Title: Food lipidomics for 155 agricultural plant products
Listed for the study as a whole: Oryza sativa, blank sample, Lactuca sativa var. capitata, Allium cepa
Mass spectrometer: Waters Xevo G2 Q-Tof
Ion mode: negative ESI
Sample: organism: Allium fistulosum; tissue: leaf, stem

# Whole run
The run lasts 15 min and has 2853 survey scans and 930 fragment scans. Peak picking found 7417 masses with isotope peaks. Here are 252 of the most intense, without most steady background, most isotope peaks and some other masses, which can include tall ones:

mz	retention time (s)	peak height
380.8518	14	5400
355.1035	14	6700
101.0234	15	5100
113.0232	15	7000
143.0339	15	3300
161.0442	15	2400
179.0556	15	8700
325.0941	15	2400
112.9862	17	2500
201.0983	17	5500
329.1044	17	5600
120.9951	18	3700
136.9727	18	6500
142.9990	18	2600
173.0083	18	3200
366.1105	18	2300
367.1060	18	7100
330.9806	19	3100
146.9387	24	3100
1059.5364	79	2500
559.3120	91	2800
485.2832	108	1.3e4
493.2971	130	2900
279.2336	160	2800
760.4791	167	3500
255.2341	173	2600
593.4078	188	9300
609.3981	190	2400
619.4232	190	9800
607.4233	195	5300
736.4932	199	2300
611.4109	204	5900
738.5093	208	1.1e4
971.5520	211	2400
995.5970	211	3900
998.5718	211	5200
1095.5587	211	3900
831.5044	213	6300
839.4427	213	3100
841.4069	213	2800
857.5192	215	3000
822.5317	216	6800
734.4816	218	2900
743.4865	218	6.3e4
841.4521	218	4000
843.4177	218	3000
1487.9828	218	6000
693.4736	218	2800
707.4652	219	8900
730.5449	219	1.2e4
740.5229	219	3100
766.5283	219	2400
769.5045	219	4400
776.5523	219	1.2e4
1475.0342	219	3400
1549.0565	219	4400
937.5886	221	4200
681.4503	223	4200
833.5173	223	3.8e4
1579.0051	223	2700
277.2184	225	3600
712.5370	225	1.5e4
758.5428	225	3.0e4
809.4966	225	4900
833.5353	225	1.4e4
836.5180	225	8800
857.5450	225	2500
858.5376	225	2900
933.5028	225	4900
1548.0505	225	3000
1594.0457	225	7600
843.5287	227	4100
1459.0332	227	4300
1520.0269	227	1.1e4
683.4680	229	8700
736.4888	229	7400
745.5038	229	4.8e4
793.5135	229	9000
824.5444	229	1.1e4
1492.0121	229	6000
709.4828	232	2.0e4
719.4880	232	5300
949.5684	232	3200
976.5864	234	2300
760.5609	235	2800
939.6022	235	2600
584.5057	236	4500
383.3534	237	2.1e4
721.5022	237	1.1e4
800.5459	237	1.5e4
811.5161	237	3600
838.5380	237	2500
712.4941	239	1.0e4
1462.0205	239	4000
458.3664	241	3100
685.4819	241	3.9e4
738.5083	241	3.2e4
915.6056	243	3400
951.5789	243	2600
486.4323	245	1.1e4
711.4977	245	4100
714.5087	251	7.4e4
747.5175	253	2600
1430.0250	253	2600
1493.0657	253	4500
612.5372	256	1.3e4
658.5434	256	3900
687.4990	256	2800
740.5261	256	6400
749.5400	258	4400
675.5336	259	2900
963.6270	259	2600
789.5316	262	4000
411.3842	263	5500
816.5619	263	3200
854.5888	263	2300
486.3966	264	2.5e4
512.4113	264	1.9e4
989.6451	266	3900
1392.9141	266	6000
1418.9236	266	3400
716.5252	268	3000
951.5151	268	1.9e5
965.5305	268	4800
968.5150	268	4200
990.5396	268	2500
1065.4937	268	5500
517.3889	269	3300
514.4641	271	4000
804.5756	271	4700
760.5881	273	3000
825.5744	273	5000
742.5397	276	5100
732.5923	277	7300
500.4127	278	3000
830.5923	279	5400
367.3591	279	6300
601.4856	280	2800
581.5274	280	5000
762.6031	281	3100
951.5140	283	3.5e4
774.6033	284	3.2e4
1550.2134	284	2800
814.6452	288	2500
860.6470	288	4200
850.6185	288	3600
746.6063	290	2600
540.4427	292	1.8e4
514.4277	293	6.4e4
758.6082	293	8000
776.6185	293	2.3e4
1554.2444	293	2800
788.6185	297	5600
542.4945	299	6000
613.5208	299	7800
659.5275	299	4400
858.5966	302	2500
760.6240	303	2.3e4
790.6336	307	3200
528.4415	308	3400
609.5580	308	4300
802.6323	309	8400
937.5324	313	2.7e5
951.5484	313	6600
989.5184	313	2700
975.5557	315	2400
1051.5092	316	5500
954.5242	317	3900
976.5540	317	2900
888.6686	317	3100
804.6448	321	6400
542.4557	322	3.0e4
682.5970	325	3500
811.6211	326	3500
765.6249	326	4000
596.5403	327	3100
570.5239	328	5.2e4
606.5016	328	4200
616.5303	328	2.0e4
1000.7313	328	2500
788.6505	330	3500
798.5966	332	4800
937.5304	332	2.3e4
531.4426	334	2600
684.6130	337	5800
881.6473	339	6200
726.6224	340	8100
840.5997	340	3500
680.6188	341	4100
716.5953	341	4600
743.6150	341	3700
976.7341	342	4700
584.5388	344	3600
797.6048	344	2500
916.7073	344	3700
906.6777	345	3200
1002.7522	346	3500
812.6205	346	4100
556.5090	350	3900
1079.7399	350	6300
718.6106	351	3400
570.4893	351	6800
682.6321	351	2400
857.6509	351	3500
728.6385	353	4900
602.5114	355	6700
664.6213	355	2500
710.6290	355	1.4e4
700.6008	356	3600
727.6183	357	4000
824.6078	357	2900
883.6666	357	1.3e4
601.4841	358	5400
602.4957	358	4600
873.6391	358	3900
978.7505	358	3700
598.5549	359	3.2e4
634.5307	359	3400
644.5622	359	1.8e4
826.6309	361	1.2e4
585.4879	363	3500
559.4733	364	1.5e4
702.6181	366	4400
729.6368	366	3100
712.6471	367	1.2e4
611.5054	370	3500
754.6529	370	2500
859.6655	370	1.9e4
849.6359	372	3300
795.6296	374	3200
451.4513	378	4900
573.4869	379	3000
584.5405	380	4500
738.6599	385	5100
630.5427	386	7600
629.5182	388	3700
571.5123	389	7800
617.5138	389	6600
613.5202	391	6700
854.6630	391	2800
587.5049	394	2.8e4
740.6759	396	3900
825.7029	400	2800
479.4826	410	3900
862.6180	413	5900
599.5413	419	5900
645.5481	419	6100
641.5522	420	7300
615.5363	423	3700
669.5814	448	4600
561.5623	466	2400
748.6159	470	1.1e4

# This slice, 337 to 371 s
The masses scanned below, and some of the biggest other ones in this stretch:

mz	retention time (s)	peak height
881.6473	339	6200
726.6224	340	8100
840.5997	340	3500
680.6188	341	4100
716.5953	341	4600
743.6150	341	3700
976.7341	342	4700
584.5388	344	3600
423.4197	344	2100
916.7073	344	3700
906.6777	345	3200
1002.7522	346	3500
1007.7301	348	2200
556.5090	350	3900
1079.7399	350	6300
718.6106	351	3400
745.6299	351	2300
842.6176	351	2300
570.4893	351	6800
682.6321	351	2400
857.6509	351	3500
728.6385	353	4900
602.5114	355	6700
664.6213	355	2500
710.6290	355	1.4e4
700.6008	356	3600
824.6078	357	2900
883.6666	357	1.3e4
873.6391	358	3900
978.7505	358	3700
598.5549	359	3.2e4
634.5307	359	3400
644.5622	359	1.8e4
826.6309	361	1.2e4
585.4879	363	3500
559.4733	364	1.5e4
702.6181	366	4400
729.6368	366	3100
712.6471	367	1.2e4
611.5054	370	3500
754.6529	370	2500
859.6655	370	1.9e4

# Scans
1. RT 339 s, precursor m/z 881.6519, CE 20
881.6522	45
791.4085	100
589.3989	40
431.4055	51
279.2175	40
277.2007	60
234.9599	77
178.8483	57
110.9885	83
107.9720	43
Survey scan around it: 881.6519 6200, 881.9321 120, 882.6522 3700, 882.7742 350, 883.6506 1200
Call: Best ion formula, uncertain: C54H89O9-. This scan alone may not settle the call. Some main peaks are unassigned, so the spectrum may be mixed.

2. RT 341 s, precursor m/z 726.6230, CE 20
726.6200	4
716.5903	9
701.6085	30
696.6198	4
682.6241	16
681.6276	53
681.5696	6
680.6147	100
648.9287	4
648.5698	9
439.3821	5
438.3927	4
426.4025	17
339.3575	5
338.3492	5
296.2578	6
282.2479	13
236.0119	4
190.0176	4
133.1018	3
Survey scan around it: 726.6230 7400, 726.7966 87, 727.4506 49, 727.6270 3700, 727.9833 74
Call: Ion formula C43H84NO7-; adduct and structure open. This scan alone may not settle the call.

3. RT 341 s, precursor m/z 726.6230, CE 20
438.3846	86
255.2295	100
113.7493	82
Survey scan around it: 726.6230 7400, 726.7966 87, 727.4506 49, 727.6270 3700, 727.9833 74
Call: Ion formula C43H84NO7-; adduct and structure open. This scan alone may not settle the call. Some main peaks are unassigned, so the spectrum may be mixed.

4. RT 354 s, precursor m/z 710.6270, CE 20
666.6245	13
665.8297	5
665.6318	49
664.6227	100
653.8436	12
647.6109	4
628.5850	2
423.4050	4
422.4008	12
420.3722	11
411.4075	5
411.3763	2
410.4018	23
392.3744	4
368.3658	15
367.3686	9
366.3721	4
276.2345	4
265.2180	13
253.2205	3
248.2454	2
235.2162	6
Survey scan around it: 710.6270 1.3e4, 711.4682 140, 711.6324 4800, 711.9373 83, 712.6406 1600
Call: Ion formula C43H84NO6-; adduct and structure open.
Assigned peaks:
m/z 265.2180 C17H29O2-
m/z 410.4018 C26H52NO2-
m/z 422.4008 C27H52NO2-
m/z 664.6227 C42H82NO4- (loss of CH2O2)

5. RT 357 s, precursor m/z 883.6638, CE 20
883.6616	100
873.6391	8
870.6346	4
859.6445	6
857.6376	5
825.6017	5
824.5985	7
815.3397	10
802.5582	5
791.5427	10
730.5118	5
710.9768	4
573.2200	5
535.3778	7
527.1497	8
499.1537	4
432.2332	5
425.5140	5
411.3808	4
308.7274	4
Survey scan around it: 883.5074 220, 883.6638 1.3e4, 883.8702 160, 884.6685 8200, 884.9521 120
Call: Best ion formula, uncertain: C54H91O9-. This scan alone may not settle the call.

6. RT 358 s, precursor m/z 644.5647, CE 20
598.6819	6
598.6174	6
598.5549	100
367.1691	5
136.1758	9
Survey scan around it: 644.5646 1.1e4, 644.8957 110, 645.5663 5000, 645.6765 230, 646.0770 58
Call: Best ion formula, uncertain: C41H74NO4-.
Assigned peaks:
m/z 598.5549 C40H72NO2- (loss of CH2O2)

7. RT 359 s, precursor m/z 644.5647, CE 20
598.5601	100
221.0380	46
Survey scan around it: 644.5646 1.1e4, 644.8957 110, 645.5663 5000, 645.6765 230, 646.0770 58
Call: Ion formula C41H74NO4-; adduct and structure open. Likely class: Phenols. This ion alone may not settle the call.
Assigned peaks:
m/z 598.5601 C40H72NO2- (loss of CH2O2)

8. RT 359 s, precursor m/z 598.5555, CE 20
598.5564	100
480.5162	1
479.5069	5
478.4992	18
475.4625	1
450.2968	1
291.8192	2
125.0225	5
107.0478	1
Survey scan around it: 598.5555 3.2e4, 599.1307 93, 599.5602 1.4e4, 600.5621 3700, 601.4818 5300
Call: Comes out with scan 6, and the two masses fit one molecule, C40H73NO2, as [M+HCOO]- there and [M-H]- here. Tentatively N-[2-(4-hydroxyphenyl)ethyl]dotriacontanamide, CCCCCCCCCCCCCCCCCCCCCCCCCCCCCCCC(=O)NCCc1ccc(O)cc1 or a related isomer (C40H73NO2, [M-H]-). Likely class: Phenols.
Assigned peaks:
m/z 478.4992 C32H64NO-
m/z 598.5564 precursor

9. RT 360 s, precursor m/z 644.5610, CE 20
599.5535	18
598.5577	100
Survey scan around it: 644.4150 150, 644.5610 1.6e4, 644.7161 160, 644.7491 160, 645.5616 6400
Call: Comes out with scan 8, and the two masses fit one molecule, C40H73NO2, as [M-H]- there and [M+HCOO]- here. So this ion is probably C41H74NO4-.
Assigned peaks:
m/z 598.5577 C40H72NO2- (loss of CH2O2)

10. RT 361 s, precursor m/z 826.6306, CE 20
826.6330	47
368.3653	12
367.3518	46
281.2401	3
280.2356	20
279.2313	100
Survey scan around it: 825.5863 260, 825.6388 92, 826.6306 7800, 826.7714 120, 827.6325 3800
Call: C47H89NO8P-; most likely C47H90NO8P as [M-H]-. No structure assigned. Likely class: Glycerophospholipids.
Assigned peaks:
m/z 279.2313 C18H31O2-
m/z 826.6330 precursor

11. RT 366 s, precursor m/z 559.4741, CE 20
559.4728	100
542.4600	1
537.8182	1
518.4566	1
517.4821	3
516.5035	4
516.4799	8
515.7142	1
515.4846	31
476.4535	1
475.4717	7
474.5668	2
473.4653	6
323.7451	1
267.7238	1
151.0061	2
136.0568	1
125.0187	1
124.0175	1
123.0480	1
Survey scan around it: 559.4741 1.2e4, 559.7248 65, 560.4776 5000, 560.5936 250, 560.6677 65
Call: Best ion formula, uncertain: C36H63O4-. This scan alone may not settle the call.
Assigned peaks:
m/z 515.4846 C35H63O2- (loss of CO2)
m/z 559.4728 precursor

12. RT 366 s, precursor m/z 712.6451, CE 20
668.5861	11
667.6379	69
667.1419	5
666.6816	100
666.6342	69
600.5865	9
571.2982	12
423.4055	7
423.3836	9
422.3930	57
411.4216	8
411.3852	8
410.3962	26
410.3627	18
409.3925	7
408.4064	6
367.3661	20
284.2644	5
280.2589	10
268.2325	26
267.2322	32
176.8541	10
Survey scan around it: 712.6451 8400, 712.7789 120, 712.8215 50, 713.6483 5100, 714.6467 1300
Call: Ion formula C43H86NO6-; adduct and structure open. Some main peaks are unassigned, so the spectrum may be mixed.

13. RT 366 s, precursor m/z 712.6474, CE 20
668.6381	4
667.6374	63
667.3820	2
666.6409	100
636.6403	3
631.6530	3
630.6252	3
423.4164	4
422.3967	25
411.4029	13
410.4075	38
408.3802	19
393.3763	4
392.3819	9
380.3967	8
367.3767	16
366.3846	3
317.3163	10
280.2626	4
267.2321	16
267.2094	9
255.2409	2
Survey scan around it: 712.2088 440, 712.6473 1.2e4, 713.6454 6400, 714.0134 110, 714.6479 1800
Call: Ion formula C43H86NO6-; adduct and structure open. This scan alone may not settle the call.

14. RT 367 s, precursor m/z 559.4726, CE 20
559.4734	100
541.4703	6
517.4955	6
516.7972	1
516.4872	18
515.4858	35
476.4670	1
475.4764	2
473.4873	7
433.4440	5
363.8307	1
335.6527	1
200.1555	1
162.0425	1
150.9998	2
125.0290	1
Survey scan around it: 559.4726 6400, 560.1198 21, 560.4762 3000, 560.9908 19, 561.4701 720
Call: Best ion formula, uncertain: C36H63O4-. This scan alone may not settle the call.
Assigned peaks:
m/z 433.4440 C30H57O-
m/z 515.4858 C35H63O2- (loss of CO2)
m/z 559.4734 precursor

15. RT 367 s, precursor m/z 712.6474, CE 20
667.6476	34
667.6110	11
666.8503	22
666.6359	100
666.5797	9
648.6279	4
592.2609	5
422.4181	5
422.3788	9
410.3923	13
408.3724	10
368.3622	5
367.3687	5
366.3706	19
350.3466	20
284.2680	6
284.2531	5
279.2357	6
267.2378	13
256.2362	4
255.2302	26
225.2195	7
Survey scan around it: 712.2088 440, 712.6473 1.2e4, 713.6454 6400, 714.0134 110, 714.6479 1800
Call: Ion formula C43H86NO6-; adduct and structure open. This scan alone may not settle the call.

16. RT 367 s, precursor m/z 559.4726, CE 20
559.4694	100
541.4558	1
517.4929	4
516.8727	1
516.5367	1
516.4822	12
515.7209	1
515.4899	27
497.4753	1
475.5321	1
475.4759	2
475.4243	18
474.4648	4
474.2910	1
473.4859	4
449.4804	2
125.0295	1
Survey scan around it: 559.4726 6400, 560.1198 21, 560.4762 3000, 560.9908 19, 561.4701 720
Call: Best ion formula, uncertain: C36H63O4-.

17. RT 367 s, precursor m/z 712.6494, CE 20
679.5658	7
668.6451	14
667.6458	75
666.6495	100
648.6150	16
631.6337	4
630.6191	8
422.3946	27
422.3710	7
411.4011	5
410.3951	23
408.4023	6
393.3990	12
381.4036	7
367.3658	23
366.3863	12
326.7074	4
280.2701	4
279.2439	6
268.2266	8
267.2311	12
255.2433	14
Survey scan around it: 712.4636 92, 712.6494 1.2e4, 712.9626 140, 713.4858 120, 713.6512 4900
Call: Ion formula C43H86NO6-; adduct and structure open. This scan alone may not settle the call.

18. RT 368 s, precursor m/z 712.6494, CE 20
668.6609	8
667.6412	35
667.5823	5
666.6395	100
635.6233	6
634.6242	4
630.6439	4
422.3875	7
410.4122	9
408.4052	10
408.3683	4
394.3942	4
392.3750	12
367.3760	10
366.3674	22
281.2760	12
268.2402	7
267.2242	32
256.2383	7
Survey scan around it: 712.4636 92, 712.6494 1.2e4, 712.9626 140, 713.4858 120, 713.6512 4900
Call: Ion formula C43H86NO6-; adduct and structure open. This scan alone may not settle the call.

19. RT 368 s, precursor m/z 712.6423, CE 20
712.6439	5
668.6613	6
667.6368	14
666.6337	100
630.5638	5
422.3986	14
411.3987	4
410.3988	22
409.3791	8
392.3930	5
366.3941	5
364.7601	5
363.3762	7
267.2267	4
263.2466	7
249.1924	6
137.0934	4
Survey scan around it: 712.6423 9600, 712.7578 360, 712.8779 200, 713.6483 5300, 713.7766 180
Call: Ion formula C43H86NO6-; adduct and structure open. This scan alone may not settle the call.

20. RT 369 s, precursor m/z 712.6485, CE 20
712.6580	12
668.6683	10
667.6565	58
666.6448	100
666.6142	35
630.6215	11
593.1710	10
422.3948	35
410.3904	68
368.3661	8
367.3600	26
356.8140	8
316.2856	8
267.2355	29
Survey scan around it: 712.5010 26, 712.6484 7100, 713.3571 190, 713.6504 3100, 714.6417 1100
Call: Best ion formula, uncertain: C43H86NO6-.

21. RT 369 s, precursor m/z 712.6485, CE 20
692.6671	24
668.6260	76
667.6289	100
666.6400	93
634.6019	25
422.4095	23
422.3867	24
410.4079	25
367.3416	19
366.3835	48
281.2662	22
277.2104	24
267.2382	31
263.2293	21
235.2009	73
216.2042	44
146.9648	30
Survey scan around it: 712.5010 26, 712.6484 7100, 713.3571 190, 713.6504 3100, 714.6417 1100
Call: Best ion formula, uncertain: C43H86NO6-.

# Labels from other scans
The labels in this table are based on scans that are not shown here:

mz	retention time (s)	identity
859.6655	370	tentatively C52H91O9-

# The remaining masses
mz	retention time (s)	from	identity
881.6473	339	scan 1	tentatively C54H89O9- (the spectrum may be mixed)
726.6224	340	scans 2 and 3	probably C43H84NO7-, which with 680.6188, 716.5953 and 743.6150 fits [M+HCOO]- of C42H83NO5
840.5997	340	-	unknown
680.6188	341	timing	probably [M-H]- of the molecule that gives 726.6224 (C42H83NO5)
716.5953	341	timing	probably [M+Cl]- of the molecule that gives 726.6224 (C42H83NO5)
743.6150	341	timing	probably [M+NO3]- of the molecule that gives 726.6224 (C42H83NO5)
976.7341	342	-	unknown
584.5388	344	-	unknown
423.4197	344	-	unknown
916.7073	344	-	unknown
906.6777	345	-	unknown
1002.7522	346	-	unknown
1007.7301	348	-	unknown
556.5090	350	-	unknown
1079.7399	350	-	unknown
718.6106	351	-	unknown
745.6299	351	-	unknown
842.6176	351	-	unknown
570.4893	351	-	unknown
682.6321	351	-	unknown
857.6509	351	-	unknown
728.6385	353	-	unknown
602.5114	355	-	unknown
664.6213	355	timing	probably [M-H]- of the molecule that gives 710.6290 (C42H83NO4)
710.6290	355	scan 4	C43H84NO6-, which with 664.6213 and 700.6008 fits [M+HCOO]- of C42H83NO4
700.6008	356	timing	probably [M+Cl]- of the molecule that gives 710.6290 (C42H83NO4)
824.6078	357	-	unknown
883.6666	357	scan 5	tentatively C54H91O9-
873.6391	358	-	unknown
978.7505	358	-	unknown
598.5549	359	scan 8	tentatively N-[2-(4-hydroxyphenyl)ethyl]dotriacontanamide or an isomer, C40H73NO2 [M-H]-
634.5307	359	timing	probably [M+Cl]- of the molecule that gives 598.5549 (C40H73NO2)
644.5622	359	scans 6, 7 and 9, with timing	probably [M+HCOO]- of the molecule that gives 598.5549 (C40H73NO2)
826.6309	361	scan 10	probably C47H90NO8P [M-H]-
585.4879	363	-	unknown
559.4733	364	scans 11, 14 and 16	tentatively C36H63O4-
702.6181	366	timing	probably [M+Cl]- of the molecule that gives 712.6471 (C42H85NO4)
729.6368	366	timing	probably [M+NO3]- of the molecule that gives 712.6471 (C42H85NO4)
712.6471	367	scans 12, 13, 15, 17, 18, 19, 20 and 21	probably C43H86NO6- (the spectrum may be mixed), which with 702.6181 and 729.6368 fits [M+HCOO]- of C42H85NO4
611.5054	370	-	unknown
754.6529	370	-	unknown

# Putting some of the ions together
- At 340 s, 4 masses probably come from one molecule, C42H83NO5: 726.6224 [M+HCOO]-, 680.6188 [M-H]-, 716.5953 [M+Cl]- and 743.6150 [M+NO3]-.
- At 355 s, 3 masses probably come from one molecule, C42H83NO4: 710.6290 [M+HCOO]-, 664.6213 [M-H]- and 700.6008 [M+Cl]-.
- At 359 s, 3 masses probably come from one molecule, tentatively N-[2-(4-hydroxyphenyl)ethyl]dotriacontanamide or an isomer (C40H73NO2): 598.5549 [M-H]-, 644.5622 [M+HCOO]- and 634.5307 [M+Cl]-.
- At 367 s, 3 masses probably come from one molecule, C42H85NO4: 712.6471 [M+HCOO]-, 702.6181 [M+Cl]- and 729.6368 [M+NO3]-.